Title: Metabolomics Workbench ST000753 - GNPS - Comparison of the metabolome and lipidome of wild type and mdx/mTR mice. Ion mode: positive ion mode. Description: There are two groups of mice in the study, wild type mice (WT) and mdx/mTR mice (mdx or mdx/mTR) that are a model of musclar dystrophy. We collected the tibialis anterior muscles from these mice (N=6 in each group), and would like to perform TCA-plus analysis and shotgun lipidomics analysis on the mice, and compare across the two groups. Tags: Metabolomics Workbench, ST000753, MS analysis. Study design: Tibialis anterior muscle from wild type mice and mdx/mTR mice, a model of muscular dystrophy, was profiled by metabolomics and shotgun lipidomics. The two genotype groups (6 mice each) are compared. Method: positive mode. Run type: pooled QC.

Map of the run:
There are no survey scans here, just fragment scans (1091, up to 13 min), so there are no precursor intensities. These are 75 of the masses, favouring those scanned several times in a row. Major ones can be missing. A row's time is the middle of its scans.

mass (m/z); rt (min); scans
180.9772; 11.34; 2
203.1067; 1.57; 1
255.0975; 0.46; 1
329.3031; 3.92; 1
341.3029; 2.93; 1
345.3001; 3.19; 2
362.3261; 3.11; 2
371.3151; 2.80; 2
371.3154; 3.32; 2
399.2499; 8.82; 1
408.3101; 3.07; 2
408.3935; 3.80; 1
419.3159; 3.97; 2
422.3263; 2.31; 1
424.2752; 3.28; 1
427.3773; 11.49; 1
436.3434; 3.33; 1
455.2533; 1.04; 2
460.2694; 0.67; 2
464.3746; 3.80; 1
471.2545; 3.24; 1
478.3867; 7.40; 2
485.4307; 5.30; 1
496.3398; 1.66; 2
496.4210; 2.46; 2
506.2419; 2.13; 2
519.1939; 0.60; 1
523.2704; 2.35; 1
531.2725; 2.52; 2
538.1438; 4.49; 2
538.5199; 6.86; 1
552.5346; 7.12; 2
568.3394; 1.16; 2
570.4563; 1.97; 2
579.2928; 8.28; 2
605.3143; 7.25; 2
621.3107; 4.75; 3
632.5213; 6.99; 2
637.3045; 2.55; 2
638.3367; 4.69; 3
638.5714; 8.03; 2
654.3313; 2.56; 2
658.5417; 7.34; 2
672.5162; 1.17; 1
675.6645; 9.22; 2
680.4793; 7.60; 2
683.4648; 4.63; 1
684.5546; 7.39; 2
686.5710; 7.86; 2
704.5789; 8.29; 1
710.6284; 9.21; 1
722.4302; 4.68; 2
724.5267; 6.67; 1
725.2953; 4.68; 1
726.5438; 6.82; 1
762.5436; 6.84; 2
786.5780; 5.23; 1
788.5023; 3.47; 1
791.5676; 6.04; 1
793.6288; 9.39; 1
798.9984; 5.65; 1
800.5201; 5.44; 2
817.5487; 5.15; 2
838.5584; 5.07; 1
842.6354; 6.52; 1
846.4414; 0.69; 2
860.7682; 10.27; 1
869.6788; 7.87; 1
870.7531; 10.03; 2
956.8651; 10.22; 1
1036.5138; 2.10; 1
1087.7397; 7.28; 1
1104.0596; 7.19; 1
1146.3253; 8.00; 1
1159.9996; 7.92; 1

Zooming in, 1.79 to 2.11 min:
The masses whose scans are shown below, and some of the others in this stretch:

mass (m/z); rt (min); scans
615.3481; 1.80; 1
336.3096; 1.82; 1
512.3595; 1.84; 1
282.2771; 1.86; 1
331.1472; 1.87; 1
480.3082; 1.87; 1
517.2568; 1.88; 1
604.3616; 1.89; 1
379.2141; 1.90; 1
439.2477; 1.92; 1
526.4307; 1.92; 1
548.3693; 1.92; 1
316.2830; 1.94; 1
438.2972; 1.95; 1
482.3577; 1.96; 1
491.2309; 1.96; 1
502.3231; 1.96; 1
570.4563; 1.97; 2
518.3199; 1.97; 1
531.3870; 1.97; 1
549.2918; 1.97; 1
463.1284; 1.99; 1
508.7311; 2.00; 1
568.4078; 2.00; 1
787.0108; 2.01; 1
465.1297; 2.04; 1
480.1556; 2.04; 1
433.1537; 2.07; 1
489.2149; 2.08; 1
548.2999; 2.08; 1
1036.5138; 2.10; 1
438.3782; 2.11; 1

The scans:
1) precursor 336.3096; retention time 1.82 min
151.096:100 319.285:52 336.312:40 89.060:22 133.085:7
Likely Triethylene Glycol Monododecyl Ether, CCCCCCCCCCCCOCCOCCOCCO or a close isomer (C18H38O4, [M+NH4]+). (p = 0.80).
Fragment ions: m/z 336.312 precursor | m/z 319.285 C18H39O4+ | m/z 151.096 C6H15O4+

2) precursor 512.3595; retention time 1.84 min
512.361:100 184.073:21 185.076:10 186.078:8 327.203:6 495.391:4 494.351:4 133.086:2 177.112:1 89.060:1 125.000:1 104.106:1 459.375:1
Neutral losses: H2O to 494.351. Fragments with one fitting formula: 133.086 C6H13O3+. No formula scored well. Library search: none.

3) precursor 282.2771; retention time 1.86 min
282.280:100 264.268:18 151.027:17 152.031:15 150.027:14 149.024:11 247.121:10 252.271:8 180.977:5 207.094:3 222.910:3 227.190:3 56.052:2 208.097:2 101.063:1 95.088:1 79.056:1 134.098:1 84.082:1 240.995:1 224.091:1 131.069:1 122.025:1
Best ion formula, uncertain: C18H36NO+.

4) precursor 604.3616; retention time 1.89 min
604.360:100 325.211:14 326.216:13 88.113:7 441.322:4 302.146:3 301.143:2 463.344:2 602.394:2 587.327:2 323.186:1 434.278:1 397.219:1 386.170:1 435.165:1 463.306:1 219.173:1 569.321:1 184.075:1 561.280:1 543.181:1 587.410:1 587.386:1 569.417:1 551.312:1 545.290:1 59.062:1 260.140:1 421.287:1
Neutral losses: C2H8NO4P to 463.344. Fragments with one fitting formula: 88.113 C5H14N+. Formula candidates: C30H55NO9P+ 0.24. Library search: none.

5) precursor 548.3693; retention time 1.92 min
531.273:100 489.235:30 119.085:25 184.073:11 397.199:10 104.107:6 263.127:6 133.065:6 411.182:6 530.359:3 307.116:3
Composition C28H55NO7P+; not identified further.

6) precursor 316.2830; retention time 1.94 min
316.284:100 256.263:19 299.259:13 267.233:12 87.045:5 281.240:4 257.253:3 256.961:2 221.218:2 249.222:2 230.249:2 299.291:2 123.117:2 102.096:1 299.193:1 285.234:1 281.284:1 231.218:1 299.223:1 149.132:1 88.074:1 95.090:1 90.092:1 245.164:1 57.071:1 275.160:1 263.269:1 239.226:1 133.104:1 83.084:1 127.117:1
Best ion formula, uncertain: C18H38NO3+. (p = 0.54).
Ranked candidates for C18H37NO3 [M+H]+: 2-[dodecyl(2-hydroxyethyl)amino]ethyl acetate, CCCCCCCCCCCCN(CCO)CCOC(C)=O (0.18) | none of these (0.82)
Fragment ions: m/z 316.284 precursor | m/z 299.259 C18H35O3+ | m/z 267.233 C17H31O2+ | m/z 256.263 C16H34NO+ | m/z 249.222 C17H29O+ | m/z 230.249 C14H32NO+ | m/z 149.132 C11H17+ | m/z 123.117 C9H15+ | m/z 90.092 C4H12NO+ | m/z 87.045 C4H7O2+

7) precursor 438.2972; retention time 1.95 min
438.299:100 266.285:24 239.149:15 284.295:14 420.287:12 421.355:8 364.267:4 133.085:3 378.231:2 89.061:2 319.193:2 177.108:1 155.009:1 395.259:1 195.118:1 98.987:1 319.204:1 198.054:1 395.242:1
Best ion formula, uncertain: C21H45NO6P+. (p = 0.53).
Fragment ions: m/z 438.299 precursor | m/z 420.287 C21H43NO5P+ | m/z 284.295 C18H38NO+ | m/z 266.285 C18H36N+

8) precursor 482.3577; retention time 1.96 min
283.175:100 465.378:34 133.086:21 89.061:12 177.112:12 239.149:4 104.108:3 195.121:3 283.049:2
Best ion formula, uncertain: C24H53NO6P+.

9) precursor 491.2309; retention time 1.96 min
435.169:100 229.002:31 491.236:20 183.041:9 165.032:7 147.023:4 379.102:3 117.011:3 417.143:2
Best ion formula, uncertain: C23H41O7P2+. (p = 0.59).
Fragment ions: m/z 491.236 precursor | m/z 435.169 C19H33O7P2+ | m/z 229.002 C5H11O6P2+ | m/z 165.032 C5H10O4P+

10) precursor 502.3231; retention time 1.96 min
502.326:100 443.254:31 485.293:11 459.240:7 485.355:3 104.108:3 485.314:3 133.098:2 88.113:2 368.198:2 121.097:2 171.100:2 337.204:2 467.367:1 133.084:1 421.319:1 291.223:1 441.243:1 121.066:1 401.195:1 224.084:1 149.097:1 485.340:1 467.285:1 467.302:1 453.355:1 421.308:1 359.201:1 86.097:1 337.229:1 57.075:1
Tentatively the lipid LPC O-16:1 (C24H50NO6P, [M+Na]+). This scan alone may not settle the call. (p = 0.55).
Fragment ions: m/z 502.326 precursor | m/z 443.254 C21H41NaO6P+ | m/z 171.100 C7H16NaO3+ | m/z 88.113 C5H14N+

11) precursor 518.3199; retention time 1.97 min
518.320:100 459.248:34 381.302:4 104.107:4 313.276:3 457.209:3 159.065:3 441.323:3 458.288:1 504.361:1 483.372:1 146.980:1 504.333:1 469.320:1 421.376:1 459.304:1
Probably LPC 16:0, C24H50NO7P, as [M+Na]+. (p = 0.77).
Fragment ions: m/z 518.320 precursor | m/z 459.248 C21H41NaO7P+ | m/z 381.302 C23H41O4+ | m/z 159.065 C7H11O4+ | m/z 104.107 C5H14NO+

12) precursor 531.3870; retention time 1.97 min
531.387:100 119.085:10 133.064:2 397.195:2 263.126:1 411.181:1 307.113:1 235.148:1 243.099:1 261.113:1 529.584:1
C27H56NaO8+; most likely C27H56O8 as [M+Na]+. No structure assigned. (p = 0.85). Likely class: Organooxygen compounds. This ion alone may not settle the call.
Fragment ions: m/z 531.387 precursor | m/z 133.064 C9H9O+ | m/z 119.085 C9H11+

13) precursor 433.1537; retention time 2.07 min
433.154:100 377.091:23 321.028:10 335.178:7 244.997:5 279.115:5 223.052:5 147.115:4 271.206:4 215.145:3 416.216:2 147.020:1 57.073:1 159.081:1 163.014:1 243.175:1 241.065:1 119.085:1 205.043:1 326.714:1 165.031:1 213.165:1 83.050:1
Neutral losses: C4H8 to 377.091, H3PO4 to 335.178. No formula scored well. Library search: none.

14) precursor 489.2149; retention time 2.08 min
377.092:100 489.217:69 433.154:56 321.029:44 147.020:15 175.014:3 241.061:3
Best ion formula, uncertain: C23H39O7P2+. This ion alone may not settle the call. (p = 0.74).
Fragment ions: m/z 489.217 precursor | m/z 433.154 C19H31O7P2+ | m/z 377.092 C15H23O7P2+ | m/z 321.029 C11H15O7P2+ | m/z 147.020 C5H8O3P+

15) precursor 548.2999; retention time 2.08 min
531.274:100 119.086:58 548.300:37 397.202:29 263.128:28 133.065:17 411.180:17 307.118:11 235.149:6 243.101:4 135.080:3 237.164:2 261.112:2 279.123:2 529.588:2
C33H42NO6+; most likely C33H38O6 as [M+NH4]+. No structure assigned. (p = 0.90).
Fragment ions: m/z 548.300 precursor | m/z 531.274 C33H39O6+ | m/z 411.180 C24H27O6+ | m/z 397.202 C24H29O5+ | m/z 307.118 C16H19O6+ | m/z 263.128 C15H19O4+ | m/z 235.149 C18H19+ | m/z 133.065 C9H9O+ | m/z 119.086 C9H11+

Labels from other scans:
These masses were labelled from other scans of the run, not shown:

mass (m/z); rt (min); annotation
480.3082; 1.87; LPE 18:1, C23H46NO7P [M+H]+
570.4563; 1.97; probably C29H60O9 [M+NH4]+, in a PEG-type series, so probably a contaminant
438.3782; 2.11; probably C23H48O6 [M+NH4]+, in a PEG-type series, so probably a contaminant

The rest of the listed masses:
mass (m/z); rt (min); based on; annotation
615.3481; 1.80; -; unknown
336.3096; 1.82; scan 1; likely Triethylene Glycol Monododecyl Ether or an isomer, C18H38O4 [M+NH4]+, usually a lab contaminant
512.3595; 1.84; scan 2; unknown
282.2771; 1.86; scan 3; tentatively C18H36NO+
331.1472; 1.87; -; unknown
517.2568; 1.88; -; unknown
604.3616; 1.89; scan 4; unknown
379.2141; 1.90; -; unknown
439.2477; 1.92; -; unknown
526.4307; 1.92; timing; probably [M+NH4]+ of the molecule that gives 531.3870 (C27H56O8)
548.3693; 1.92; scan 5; probably C28H55NO7P+
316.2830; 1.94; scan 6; tentatively C18H38NO3+
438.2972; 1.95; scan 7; tentatively C21H45NO6P+
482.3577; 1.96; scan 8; tentatively C24H53NO6P+
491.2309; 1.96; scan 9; tentatively C23H41O7P2+
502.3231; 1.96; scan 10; tentatively LPC O-16:1, C24H50NO6P [M+Na]+
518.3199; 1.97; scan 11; likely LPC 16:0, C24H50NO7P [M+Na]+
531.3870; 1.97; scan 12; probably C27H56O8 [M+Na]+
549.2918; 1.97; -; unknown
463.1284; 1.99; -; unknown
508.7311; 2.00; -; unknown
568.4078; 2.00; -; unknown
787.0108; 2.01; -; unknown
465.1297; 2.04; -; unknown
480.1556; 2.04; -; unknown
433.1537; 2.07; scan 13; unknown
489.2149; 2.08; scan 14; tentatively C23H39O7P2+
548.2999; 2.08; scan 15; probably C33H38O6 [M+NH4]+
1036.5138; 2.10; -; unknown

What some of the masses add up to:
- At 1.97 min, 2 masses probably come from one molecule, C27H56O8: 531.3870 [M+Na]+ and 526.4307 [M+NH4]+.